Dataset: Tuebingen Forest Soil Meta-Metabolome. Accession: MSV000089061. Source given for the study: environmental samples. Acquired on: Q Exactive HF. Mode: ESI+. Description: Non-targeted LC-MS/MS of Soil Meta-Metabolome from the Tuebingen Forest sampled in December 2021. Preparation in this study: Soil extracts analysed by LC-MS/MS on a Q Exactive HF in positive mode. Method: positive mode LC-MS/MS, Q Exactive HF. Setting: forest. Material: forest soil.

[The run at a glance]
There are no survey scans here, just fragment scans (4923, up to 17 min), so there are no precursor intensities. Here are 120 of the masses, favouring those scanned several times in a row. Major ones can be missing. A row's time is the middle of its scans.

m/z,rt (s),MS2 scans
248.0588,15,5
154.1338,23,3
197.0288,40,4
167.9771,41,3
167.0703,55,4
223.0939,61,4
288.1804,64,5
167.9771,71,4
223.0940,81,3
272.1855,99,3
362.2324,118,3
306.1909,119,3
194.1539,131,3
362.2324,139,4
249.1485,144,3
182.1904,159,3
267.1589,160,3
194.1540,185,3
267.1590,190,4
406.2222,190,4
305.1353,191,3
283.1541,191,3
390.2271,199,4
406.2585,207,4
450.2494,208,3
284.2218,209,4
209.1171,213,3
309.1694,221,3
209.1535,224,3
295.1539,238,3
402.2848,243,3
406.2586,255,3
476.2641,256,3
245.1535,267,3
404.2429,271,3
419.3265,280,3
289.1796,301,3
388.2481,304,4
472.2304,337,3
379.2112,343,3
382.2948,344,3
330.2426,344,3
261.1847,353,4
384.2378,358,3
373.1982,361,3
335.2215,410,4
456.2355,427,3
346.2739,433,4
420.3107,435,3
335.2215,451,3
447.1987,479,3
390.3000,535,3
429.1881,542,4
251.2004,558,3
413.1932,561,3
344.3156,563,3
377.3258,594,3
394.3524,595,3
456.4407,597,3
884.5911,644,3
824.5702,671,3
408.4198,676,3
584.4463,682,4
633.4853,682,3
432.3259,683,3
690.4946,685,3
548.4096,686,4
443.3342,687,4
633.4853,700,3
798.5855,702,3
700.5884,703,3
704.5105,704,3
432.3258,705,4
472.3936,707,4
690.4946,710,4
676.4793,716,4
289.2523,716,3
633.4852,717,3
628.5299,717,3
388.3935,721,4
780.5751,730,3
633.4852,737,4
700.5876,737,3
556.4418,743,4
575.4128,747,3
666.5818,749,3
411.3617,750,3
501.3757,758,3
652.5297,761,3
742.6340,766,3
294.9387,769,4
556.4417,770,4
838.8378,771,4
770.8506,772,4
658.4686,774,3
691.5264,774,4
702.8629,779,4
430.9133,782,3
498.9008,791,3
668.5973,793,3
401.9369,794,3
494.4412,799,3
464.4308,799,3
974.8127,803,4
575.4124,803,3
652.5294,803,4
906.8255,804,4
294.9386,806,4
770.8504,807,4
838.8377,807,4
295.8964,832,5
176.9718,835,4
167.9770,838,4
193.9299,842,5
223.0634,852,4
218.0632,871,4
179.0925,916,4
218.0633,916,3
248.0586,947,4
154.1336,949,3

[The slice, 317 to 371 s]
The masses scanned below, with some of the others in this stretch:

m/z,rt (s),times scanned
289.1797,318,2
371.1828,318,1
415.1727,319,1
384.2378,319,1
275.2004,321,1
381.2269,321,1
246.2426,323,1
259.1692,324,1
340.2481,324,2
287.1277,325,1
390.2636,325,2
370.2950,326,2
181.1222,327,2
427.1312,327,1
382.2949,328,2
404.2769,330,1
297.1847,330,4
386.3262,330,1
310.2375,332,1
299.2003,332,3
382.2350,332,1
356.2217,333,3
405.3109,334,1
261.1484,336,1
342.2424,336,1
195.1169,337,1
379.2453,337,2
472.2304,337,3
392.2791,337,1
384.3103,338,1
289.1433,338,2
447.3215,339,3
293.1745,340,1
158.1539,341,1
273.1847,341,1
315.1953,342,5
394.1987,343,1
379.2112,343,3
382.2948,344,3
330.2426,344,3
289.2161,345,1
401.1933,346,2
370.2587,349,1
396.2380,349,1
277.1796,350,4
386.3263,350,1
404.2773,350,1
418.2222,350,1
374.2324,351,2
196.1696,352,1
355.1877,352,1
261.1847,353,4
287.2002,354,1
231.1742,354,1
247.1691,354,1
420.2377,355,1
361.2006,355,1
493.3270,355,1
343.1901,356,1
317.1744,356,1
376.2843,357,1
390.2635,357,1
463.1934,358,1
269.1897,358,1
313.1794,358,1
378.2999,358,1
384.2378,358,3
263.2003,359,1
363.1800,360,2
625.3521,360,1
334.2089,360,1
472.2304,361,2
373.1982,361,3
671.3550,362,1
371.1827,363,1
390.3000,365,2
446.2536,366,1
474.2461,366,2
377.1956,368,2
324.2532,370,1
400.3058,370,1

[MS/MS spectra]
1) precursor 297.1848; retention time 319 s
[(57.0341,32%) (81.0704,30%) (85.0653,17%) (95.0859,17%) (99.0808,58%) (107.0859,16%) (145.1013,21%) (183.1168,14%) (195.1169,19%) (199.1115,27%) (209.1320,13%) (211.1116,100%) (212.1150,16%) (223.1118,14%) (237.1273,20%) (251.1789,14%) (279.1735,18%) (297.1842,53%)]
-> The ion is C20H25O2+. (p = 1.00).
Fragment ions:
  297.1842: precursor
  251.1789: C19H23+ loss of CH2O2
  237.1273: C17H17O+ loss of C3H8O
  223.1118: C16H15O+ loss of C4H10O
  211.1116: C15H15O+ loss of C5H10O
  209.1320: C16H17+ loss of C4H8O2
  199.1115: C14H15O+ loss of C6H10O
  195.1169: C15H15+ loss of C5H10O2
  183.1168: C14H15+ loss of C6H10O2
  107.0859: C8H11+ loss of C12H14O2
  99.0808: C6H11O+ loss of C14H14O
  95.0859: C7H11+
  85.0653: C5H9O+
  81.0704: C6H9+
  57.0341: C3H5O+

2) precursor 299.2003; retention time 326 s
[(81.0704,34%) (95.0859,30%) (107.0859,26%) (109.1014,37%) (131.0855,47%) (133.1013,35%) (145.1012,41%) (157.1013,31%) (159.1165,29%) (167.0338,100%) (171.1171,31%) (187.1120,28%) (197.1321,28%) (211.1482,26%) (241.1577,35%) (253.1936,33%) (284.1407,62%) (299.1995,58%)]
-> The ion is C20H27O2+. (p = 1.00).
Fragment ions:
  299.1995: precursor
  211.1482: C16H19+ loss of C4H8O2
  197.1321: C15H17+ loss of C5H10O2
  187.1120: C13H15O+ loss of C7H12O
  109.1014: C8H13+ loss of C12H14O2
  107.0859: C8H11+ loss of C12H16O2
  95.0859: C7H11+
  81.0704: C6H9+

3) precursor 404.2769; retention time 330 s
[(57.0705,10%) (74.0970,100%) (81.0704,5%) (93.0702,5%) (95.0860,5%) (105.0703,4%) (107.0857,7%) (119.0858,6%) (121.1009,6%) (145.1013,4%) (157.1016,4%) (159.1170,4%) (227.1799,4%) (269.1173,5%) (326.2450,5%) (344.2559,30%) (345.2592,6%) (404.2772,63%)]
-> The ion is C22H39NNaO4+. Another ion of the same compound would help confirm this. (p = 0.98).
Fragment ions:
  404.2772: precursor
  344.2559: C20H35NNaO2+ loss of C2H4O2
  326.2450: C20H33NNaO+ loss of C2H6O3
  119.0858: C9H11+
  107.0857: C8H11+
  105.0703: C8H9+
  95.0860: C7H11+
  93.0702: C7H9+
  81.0704: C6H9+
  74.0970: C4H12N+
  57.0705: C4H9+

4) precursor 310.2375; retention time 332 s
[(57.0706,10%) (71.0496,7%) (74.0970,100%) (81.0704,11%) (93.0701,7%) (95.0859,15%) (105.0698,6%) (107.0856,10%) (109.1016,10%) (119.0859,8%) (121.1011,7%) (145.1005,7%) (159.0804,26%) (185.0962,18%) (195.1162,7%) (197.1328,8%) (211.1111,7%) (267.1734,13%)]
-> The ion is C18H32NO3+. (p = 0.99).
Fragment ions:
  197.1328: C15H17+
  159.0804: C11H11O+
  119.0859: C9H11+ loss of C9H21NO3
  109.1016: C8H13+
  107.0856: C8H11+
  105.0698: C8H9+
  95.0859: C7H11+
  93.0701: C7H9+
  81.0704: C6H9+
  71.0496: C4H7O+
  57.0706: C4H9+

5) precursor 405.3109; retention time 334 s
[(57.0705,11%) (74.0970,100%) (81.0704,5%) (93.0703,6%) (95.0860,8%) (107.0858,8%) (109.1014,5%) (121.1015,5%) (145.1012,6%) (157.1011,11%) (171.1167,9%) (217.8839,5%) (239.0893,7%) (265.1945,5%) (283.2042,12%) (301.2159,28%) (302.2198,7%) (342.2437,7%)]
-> The ion is C24H41N2O3+. Another ion of the same compound would help confirm this. (p = 0.93).
Fragment ions:
  342.2437: C22H32NO2+
  301.2159: C20H29O2+ loss of C4H12N2O
  109.1014: C8H13+
  107.0858: C8H11+
  95.0860: C7H11+
  93.0703: C7H9+
  81.0704: C6H9+
  74.0970: C4H12N+
  57.0705: C4H9+

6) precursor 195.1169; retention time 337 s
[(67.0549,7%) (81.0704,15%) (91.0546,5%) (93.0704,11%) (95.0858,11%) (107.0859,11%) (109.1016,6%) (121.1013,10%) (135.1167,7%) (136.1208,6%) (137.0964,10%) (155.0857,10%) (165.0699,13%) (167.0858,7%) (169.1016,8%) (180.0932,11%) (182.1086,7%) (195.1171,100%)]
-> The ion is C15H15+. (p = 0.97).
Fragment ions:
  195.1171: precursor
  182.1086: C14H14+•
  180.0932: C14H12+•
  169.1016: C13H13+ loss of C2H2
  167.0858: C13H11+ loss of C2H4
  165.0699: C13H9+ loss of C2H6
  155.0857: C12H11+ loss of C3H4
  107.0859: C8H11+ loss of C7H4
  95.0858: C7H11+ loss of C8H4
  93.0704: C7H9+ loss of C8H6
  91.0546: C7H7+ loss of C8H8
  81.0704: C6H9+ loss of C9H6
  67.0549: C5H7+ loss of C10H8

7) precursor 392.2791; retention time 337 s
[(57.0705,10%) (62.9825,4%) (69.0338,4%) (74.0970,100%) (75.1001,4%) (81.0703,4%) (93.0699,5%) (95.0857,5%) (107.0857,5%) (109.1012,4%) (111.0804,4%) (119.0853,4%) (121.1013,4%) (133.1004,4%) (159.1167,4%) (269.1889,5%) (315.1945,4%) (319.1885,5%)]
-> The ion is C23H38NO4+. (p = 0.97).
Fragment ions:
  107.0857: C8H11+
  95.0857: C7H11+
  93.0699: C7H9+
  81.0703: C6H9+
  74.0970: C4H12N+
  57.0705: C4H9+

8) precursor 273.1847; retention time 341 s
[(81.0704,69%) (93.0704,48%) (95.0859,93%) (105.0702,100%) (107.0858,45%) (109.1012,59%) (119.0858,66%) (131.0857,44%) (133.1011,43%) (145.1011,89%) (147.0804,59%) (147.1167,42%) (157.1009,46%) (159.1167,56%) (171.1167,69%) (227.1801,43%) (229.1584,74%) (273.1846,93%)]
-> The ion is C18H25O2+. (p = 0.99).
Fragment ions:
  273.1846: precursor
  229.1584: C16H21O+ loss of C2H4O
  227.1801: C17H23+ loss of CH2O2
  119.0858: C9H11+ loss of C9H14O2
  109.1012: C8H13+ loss of C10H12O2
  107.0858: C8H11+ loss of C10H14O2
  105.0702: C8H9+ loss of C10H16O2
  95.0859: C7H11+ loss of C11H14O2
  93.0704: C7H9+ loss of C11H16O2
  81.0704: C6H9+ loss of C12H16O2

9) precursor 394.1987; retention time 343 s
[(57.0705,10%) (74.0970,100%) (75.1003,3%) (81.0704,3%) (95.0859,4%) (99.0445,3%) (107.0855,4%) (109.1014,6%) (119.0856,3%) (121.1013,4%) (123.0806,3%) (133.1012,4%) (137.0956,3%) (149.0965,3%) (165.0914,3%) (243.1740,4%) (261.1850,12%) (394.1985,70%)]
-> The ion is C22H29NNaO4+. Another ion of the same compound would help confirm this. (p = 0.97).
Fragment ions:
  394.1985: precursor
  261.1850: C17H25O2+ loss of C5H4NNaO2
  243.1740: C17H23O+ loss of C5H6NNaO3
  109.1014: C8H13+
  95.0859: C7H11+
  74.0970: C4H12N+
  57.0705: C4H9+

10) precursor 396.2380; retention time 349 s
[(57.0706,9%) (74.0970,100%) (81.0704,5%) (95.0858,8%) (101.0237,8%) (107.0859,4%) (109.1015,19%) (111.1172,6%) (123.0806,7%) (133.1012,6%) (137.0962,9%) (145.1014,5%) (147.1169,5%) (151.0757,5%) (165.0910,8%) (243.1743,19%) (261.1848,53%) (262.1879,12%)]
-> The ion is C21H34NO6+. (p = 0.91).
Fragment ions:
  261.1848: C17H25O2+ loss of C4H9NO4
  243.1743: C17H23O+ loss of C4H11NO5
  165.0910: C10H13O2+
  151.0757: C9H11O2+
  137.0962: C9H13O+
  123.0806: C8H11O+
  111.1172: C8H15+
  109.1015: C8H13+
  107.0859: C8H11+
  101.0237: C4H5O3+
  95.0858: C7H11+
  81.0704: C6H9+
  57.0706: C4H9+

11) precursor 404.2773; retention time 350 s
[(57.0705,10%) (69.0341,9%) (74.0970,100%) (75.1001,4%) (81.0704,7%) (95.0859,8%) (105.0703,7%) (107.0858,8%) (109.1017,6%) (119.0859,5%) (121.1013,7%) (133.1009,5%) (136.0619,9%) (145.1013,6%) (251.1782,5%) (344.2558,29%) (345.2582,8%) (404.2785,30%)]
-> The ion is C22H39NNaO4+. Another ion of the same compound would help confirm this. (p = 0.98).
Fragment ions:
  404.2785: precursor
  344.2558: C20H35NNaO2+ loss of C2H4O2
  119.0859: C9H11+
  109.1017: C8H13+
  107.0858: C8H11+
  105.0703: C8H9+
  95.0859: C7H11+
  81.0704: C6H9+
  74.0970: C4H12N+
  69.0341: C4H5O+
  57.0705: C4H9+

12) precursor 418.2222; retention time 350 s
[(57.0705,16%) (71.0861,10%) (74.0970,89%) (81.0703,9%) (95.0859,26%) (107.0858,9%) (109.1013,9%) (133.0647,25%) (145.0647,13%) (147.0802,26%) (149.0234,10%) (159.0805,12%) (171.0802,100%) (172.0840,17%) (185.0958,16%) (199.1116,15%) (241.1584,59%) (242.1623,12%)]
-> The ion is C23H32NO6+. (p = 0.99).
Fragment ions:
  241.1584: C17H21O+ loss of C6H11NO5
  199.1116: C14H15O+
  185.0958: C13H13O+
  171.0802: C12H11O+
  159.0805: C11H11O+
  149.0234: C8H5O3+
  145.0647: C10H9O+
  133.0647: C9H9O+
  109.1013: C8H13+
  107.0858: C8H11+
  95.0859: C7H11+
  81.0703: C6H9+
  71.0861: C5H11+
  57.0705: C4H9+

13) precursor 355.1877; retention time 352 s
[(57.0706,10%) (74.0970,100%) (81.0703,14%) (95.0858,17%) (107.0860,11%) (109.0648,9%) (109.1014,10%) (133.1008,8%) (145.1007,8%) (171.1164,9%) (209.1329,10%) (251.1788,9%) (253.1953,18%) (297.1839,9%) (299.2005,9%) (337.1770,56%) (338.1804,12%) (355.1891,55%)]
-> C20H28NaO4+; most likely C20H28O4 as [M+Na]+. No structure assigned. (p = 0.96).
Fragment ions:
  355.1891: precursor
  337.1770: C20H26NaO3+ loss of H2O
  297.1839: C18H26NaO2+ loss of C2H2O2
  253.1953: C19H25+ loss of CH3NaO4
  209.1329: C16H17+
  109.1014: C8H13+
  109.0648: C7H9O+
  107.0860: C8H11+
  95.0858: C7H11+
  81.0703: C6H9+
  57.0706: C4H9+

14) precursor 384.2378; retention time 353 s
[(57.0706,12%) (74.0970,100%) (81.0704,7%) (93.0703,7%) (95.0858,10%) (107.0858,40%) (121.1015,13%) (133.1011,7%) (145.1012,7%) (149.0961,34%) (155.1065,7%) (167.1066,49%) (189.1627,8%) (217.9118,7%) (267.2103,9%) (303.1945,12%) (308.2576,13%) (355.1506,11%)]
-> The ion is C20H34NO6+. (p = 1.00).
Fragment ions:
  167.1066: C10H15O2+
  155.1065: C9H15O2+
  149.0961: C10H13O+
  107.0858: C8H11+
  95.0858: C7H11+
  93.0703: C7H9+
  81.0704: C6H9+
  57.0706: C4H9+

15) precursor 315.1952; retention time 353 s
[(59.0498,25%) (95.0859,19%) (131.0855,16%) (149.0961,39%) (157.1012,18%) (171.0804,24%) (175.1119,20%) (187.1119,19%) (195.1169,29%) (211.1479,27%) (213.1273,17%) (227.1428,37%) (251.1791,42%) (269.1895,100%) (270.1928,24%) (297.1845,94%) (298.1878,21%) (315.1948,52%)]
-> The ion is C20H27O3+. (p = 1.00). Class: Prenol lipids.
Fragment ions:
  315.1948: precursor
  297.1845: C20H25O2+ loss of H2O
  269.1895: C19H25O+ loss of CH2O2
  251.1791: C19H23+ loss of CH2O2 + H2O
  227.1428: C16H19O+ loss of C4H8O2
  213.1273: C15H17O+ loss of C5H10O2
  211.1479: C16H19+ loss of C4H8O3
  195.1169: C15H15+ loss of C5H12O3
  187.1119: C13H15O+ loss of C7H12O2
  175.1119: C12H15O+ loss of C8H12O2
  171.0804: C12H11O+ loss of C8H16O2
  149.0961: C10H13O+ loss of C10H14O2
  95.0859: C7H11+
  59.0498: C3H7O+
Structure candidates for C20H28O4 [M+H-H2O]+, most likely first:
  CC(C)(O)c1ccc2c(c1)C(O)CC1C(C)(C(=O)O)CCCC21C: 0.16
  not listed: 0.84

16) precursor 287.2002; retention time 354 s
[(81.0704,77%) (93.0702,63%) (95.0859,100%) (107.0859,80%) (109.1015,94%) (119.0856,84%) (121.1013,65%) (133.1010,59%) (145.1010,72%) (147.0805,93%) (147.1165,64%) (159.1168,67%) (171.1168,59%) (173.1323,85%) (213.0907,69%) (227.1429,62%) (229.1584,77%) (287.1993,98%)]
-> The ion is C19H27O2+. (p = 1.00).
Fragment ions:
  287.1993: precursor
  229.1584: C16H21O+ loss of C3H6O
  227.1429: C16H19O+ loss of C3H8O
  119.0856: C9H11+ loss of C10H16O2
  109.1015: C8H13+ loss of C11H14O2
  107.0859: C8H11+ loss of C11H16O2
  95.0859: C7H11+ loss of C12H16O2
  93.0702: C7H9+ loss of C12H18O2
  81.0704: C6H9+

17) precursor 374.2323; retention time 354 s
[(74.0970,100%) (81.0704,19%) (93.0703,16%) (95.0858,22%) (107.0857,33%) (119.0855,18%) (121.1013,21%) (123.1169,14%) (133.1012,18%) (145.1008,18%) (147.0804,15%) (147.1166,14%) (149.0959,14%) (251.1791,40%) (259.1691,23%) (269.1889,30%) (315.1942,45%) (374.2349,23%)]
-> The ion is C22H32NO4+. (p = 0.92).
Fragment ions:
  374.2349: precursor
  259.1691: C17H23O2+ loss of C5H9NO2
  251.1791: C19H23+ loss of C3H9NO4
  149.0959: C10H13O+
  119.0855: C9H11+
  107.0857: C8H11+
  95.0858: C7H11+
  93.0703: C7H9+
  81.0704: C6H9+
  74.0970: C4H12N+

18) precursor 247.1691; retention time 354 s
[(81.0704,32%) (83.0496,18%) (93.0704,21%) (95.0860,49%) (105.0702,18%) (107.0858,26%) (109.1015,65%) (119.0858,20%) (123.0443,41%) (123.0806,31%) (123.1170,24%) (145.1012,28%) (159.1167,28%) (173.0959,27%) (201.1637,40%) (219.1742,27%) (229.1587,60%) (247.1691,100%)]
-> The ion is C16H23O2+. May be an in-source fragment. (p = 1.00).
Fragment ions:
  247.1691: precursor
  229.1587: C16H21O+ loss of H2O
  219.1742: C15H23O+ loss of CO
  201.1637: C15H21+ loss of CH2O2
  173.0959: C12H13O+ loss of C4H10O
  123.0806: C8H11O+ loss of C8H12O
  123.0443: C7H7O2+ loss of C9H16
  119.0858: C9H11+ loss of C7H12O2
  109.1015: C8H13+ loss of C8H10O2
  107.0858: C8H11+ loss of C8H12O2
  105.0702: C8H9+ loss of C8H14O2
  95.0860: C7H11+ loss of C9H12O2
  93.0704: C7H9+ loss of C9H14O2
  83.0496: C5H7O+ loss of C11H16O
  81.0704: C6H9+ loss of C10H14O2

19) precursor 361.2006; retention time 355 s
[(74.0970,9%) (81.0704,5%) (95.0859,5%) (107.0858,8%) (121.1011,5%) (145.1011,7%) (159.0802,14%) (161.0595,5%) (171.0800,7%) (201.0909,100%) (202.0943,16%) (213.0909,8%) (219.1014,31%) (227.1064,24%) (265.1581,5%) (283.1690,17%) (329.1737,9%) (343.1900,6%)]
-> The ion is C21H29O5+. (p = 1.00).
Fragment ions:
  343.1900: C21H27O4+ loss of H2O
  283.1690: C19H23O2+ loss of C2H6O3
  227.1064: C15H15O2+ loss of C6H14O3
  219.1014: C13H15O3+ loss of C8H14O2
  213.0909: C14H13O2+ loss of C7H16O3
  201.0909: C13H13O2+ loss of C8H16O3
  171.0800: C12H11O+ loss of C9H18O4
  161.0595: C10H9O2+
  159.0802: C11H11O+
  107.0858: C8H11+
  95.0859: C7H11+
  81.0704: C6H9+

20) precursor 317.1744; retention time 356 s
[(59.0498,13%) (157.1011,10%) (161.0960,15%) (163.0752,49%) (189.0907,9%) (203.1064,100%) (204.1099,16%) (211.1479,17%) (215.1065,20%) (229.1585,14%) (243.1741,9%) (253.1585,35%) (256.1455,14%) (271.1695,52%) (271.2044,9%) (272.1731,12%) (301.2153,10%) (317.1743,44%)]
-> C19H25O4+; most likely C19H24O4 as [M+H]+. No structure assigned. (p = 0.99).
Fragment ions:
  317.1743: precursor
  271.1695: C18H23O2+ loss of CH2O2
  256.1455: C17H20O2+•
  253.1585: C18H21O+ loss of CH2O2 + H2O
  243.1741: C17H23O+ loss of C2H2O3
  229.1585: C16H21O+ loss of C3H4O3
  215.1065: C14H15O2+ loss of C5H10O2
  211.1479: C16H19+ loss of C3H6O4
  203.1064: C13H15O2+ loss of C6H10O2
  189.0907: C12H13O2+ loss of C7H12O2
  163.0752: C10H11O2+ loss of C9H14O2
  161.0960: C11H13O+ loss of C8H12O3
  59.0498: C3H7O+

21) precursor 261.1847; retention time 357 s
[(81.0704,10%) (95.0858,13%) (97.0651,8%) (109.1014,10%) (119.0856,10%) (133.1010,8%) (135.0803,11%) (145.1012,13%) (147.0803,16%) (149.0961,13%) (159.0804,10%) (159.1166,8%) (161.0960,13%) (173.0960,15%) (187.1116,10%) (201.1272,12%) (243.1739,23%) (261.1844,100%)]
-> C17H25O2+; most likely C17H24O2 as [M+H]+. No structure assigned. (p = 0.85).
Fragment ions:
  261.1844: precursor
  243.1739: C17H23O+ loss of H2O
  201.1272: C14H17O+ loss of C3H8O
  187.1116: C13H15O+ loss of C4H10O
  173.0960: C12H13O+ loss of C5H12O
  161.0960: C11H13O+ loss of C6H12O
  159.0804: C11H11O+ loss of C6H14O
  149.0961: C10H13O+ loss of C7H12O
  135.0803: C9H11O+ loss of C8H14O
  119.0856: C9H11+ loss of C8H14O2
  109.1014: C8H13+ loss of C9H12O2
  97.0651: C6H9O+ loss of C11H16O
  95.0858: C7H11+ loss of C10H14O2
  81.0704: C6H9+ loss of C11H16O2

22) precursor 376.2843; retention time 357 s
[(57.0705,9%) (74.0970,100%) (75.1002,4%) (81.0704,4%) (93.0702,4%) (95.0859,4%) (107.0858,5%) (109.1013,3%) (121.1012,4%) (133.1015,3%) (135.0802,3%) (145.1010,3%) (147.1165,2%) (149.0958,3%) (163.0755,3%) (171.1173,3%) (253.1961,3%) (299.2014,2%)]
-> The ion is C23H38NO3+. (p = 0.99).
Fragment ions:
  107.0858: C8H11+
  95.0859: C7H11+
  74.0970: C4H12N+
  57.0705: C4H9+

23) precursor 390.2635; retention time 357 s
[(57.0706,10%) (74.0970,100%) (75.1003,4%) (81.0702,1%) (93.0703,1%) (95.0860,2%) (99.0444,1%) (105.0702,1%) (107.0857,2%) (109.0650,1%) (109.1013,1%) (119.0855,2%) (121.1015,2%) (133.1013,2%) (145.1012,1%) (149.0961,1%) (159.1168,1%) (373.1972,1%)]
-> The ion is C23H36NO4+. (p = 0.98).
Fragment ions:
  74.0970: C4H12N+
  57.0706: C4H9+

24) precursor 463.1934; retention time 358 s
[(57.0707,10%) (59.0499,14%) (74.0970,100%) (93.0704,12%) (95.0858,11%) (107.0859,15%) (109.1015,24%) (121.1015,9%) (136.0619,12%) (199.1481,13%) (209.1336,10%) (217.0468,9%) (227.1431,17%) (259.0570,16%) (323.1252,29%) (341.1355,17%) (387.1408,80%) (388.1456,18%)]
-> By mass alone: 136.0619 C5H6N5+, 109.1015 C8H13+, 107.0859 C8H11+, 95.0858 C7H11+, 93.0704 C7H9+, 74.0970 C4H12N+. Candidate ion formulas, none certain: C20H27N6O7+, score 0.24. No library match.

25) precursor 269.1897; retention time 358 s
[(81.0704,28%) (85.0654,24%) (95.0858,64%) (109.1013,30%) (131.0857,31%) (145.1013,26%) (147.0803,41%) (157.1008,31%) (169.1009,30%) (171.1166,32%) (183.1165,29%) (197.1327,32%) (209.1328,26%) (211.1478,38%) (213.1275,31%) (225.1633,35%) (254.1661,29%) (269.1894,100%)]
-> The ion is C19H25O+. (p = 1.00).
Fragment ions:
  269.1894: precursor
  254.1661: C18H22O+•
  225.1633: C17H21+ loss of C2H4O
  213.1275: C15H17O+ loss of C4H8
  211.1478: C16H19+ loss of C3H6O
  209.1328: C16H17+ loss of C3H8O
  197.1327: C15H17+ loss of C4H8O
  183.1165: C14H15+ loss of C5H10O
  169.1009: C13H13+ loss of C6H12O
  109.1013: C8H13+ loss of C11H12O
  95.0858: C7H11+ loss of C12H14O
  85.0654: C5H9O+ loss of C14H16
  81.0704: C6H9+ loss of C13H16O

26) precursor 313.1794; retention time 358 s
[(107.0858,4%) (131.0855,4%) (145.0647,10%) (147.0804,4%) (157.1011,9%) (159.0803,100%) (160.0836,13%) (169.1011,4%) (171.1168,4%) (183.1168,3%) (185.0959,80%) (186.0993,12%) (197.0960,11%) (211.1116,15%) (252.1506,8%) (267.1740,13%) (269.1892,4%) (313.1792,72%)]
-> The ion is C20H25O3+. (p = 1.00).
Fragment ions:
  313.1792: precursor
  267.1740: C19H23O+ loss of CH2O2
  211.1116: C15H15O+ loss of C5H10O2
  197.0960: C14H13O+ loss of C6H12O2
  185.0959: C13H13O+ loss of C7H12O2
  169.1011: C13H13+ loss of C7H12O3
  159.0803: C11H11O+ loss of C9H14O2
  145.0647: C10H9O+ loss of C10H16O2
  107.0858: C8H11+

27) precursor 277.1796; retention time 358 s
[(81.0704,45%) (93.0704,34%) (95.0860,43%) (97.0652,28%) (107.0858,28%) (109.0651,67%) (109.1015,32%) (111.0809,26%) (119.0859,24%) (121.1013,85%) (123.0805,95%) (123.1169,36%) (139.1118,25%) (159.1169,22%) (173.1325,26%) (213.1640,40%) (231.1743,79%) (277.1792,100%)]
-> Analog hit: Allethrin | C=CCC1=C(C)C(OC(=O)C2C(C=C(C)C)C2(C)C)CC1=O | [M+H]+ | delta -26.0157 | -C2H2. That gives C17H24O3 ([M+H]+). The scaffold is a hypothesis.
Fragment ions:
  277.1792: precursor
  139.1118: C9H15O+ loss of C8H10O2
  123.0805: C8H11O+ loss of C9H14O2
  119.0859: C9H11+ loss of C8H14O3
  111.0809: C7H11O+ loss of C10H14O2
  109.1015: C8H13+ loss of C9H12O3
  109.0651: C7H9O+ loss of C10H16O2
  107.0858: C8H11+ loss of C9H14O3
  97.0652: C6H9O+ loss of C11H16O2
  95.0860: C7H11+ loss of C10H14O3
  93.0704: C7H9+ loss of C10H16O3
  81.0704: C6H9+ loss of C11H16O3

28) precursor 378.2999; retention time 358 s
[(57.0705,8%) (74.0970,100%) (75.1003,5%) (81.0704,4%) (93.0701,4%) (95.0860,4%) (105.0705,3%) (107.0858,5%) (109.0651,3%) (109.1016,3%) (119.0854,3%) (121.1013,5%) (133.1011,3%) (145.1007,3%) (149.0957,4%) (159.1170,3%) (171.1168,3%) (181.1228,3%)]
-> The ion is C23H40NO3+. (p = 0.97).
Fragment ions:
  107.0858: C8H11+
  81.0704: C6H9+
  57.0705: C4H9+

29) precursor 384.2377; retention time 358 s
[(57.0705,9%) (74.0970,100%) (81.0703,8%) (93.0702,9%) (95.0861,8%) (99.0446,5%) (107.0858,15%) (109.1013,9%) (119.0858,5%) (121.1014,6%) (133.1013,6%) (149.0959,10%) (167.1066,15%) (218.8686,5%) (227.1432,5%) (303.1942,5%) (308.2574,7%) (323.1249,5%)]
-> The ion is C20H34NO6+. (p = 0.98).
Fragment ions:
  167.1066: C10H15O2+
  149.0959: C10H13O+
  119.0858: C9H11+
  109.1013: C8H13+
  107.0858: C8H11+
  99.0446: C5H7O2+
  95.0861: C7H11+
  93.0702: C7H9+
  81.0703: C6H9+
  57.0705: C4H9+

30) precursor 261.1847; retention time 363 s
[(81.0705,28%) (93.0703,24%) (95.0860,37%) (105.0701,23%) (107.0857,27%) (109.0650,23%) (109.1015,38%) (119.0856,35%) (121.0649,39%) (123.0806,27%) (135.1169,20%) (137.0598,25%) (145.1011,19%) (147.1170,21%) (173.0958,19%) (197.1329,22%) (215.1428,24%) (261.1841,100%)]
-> The ion is C17H25O2+. (p = 1.00).
Fragment ions:
  261.1841: precursor
  215.1428: C15H19O+ loss of C2H6O
  197.1329: C15H17+
  173.0958: C12H13O+ loss of C5H12O
  137.0598: C8H9O2+ loss of C9H16
  123.0806: C8H11O+ loss of C9H14O
  121.0649: C8H9O+ loss of C9H16O
  119.0856: C9H11+ loss of C8H14O2
  109.1015: C8H13+ loss of C9H12O2
  109.0650: C7H9O+ loss of C10H16O
  107.0857: C8H11+ loss of C9H14O2
  105.0701: C8H9+ loss of C9H16O2
  95.0860: C7H11+ loss of C10H14O2
  93.0703: C7H9+ loss of C10H16O2
  81.0705: C6H9+ loss of C11H16O2

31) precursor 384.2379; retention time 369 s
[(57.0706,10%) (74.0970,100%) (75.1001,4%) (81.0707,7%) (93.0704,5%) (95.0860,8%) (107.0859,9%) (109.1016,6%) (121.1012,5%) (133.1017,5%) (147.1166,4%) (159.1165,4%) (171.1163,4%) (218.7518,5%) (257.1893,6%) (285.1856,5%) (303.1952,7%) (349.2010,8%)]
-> The ion is C20H34NO6+. (p = 0.98).
Fragment ions:
  349.2010: C20H29O5+ loss of H2O + NH3
  303.1952: C19H27O3+
  285.1856: C19H25O2+
  109.1016: C8H13+
  107.0859: C8H11+
  95.0860: C7H11+
  93.0704: C7H9+
  81.0707: C6H9+
  57.0706: C4H9+

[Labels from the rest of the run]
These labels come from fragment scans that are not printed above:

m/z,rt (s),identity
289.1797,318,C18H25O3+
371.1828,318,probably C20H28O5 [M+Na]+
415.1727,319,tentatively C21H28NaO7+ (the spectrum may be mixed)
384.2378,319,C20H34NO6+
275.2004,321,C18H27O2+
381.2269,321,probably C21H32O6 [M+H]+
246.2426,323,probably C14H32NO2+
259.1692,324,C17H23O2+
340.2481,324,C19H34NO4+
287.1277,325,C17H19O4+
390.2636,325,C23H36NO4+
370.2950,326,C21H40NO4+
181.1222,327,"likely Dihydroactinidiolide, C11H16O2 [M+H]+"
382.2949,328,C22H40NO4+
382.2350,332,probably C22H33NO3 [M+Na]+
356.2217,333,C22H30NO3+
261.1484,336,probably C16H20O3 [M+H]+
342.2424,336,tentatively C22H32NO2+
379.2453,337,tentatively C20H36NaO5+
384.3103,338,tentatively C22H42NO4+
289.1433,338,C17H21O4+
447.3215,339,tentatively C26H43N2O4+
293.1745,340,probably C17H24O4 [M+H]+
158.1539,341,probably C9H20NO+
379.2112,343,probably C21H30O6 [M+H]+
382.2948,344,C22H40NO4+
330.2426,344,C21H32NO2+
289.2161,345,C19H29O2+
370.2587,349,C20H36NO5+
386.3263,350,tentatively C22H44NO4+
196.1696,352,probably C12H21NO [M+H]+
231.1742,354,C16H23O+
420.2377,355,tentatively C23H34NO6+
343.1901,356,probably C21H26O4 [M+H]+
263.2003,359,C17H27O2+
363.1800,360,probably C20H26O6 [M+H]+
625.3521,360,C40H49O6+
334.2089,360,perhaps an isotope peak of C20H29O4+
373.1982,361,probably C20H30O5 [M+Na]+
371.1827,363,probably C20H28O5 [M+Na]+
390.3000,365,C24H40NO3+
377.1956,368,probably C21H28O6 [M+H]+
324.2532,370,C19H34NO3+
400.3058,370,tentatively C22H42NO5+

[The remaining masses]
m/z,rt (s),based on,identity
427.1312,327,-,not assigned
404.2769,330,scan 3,probably C22H39NNaO4+
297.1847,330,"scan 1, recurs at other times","C20H25O2+ (perhaps background, or a peak's tail)"
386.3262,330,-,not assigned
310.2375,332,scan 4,C18H32NO3+
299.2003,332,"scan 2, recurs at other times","C20H27O2+ (perhaps background, or a peak's tail)"
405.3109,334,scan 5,probably C24H41N2O3+
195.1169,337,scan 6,C15H15+
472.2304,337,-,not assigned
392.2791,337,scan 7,C23H38NO4+
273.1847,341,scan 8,C18H25O2+
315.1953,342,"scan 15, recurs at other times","C20H27O3+ (perhaps background, or a peak's tail)"
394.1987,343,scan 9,probably C22H29NNaO4+
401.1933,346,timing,probably [M+Na]+ of the molecule that gives 379.2112 (C21H30O6)
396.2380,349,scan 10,C21H34NO6+
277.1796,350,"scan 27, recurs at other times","probably C17H24O3 [M+H]+ (perhaps background, or a peak's tail)"
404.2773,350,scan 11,probably C22H39NNaO4+
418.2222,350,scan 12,C23H32NO6+
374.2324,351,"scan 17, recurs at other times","C22H32NO4+ (perhaps background, or a peak's tail)"
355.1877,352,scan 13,probably C20H28O4 [M+Na]+
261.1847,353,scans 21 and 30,probably C17H24O2 [M+H]+
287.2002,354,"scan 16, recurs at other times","C19H27O2+ (perhaps background, or a peak's tail)"
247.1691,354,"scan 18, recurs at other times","C16H23O2+ (perhaps background, or a peak's tail)"
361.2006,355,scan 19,C21H29O5+
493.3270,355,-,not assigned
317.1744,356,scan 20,probably C19H24O4 [M+H]+
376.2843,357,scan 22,C23H38NO3+
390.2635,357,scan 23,C23H36NO4+
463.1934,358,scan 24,not assigned
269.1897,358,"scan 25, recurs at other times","C19H25O+ (perhaps background, or a peak's tail)"
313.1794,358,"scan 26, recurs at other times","C20H25O3+ (perhaps background, or a peak's tail)"
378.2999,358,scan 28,C23H40NO3+
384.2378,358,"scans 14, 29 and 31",C20H34NO6+
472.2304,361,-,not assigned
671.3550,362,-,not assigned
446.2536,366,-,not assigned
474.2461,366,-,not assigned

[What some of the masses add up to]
- At 343 s, 2 masses probably come from one molecule, C21H30O6: 379.2112 [M+H]+ and 401.1933 [M+Na]+.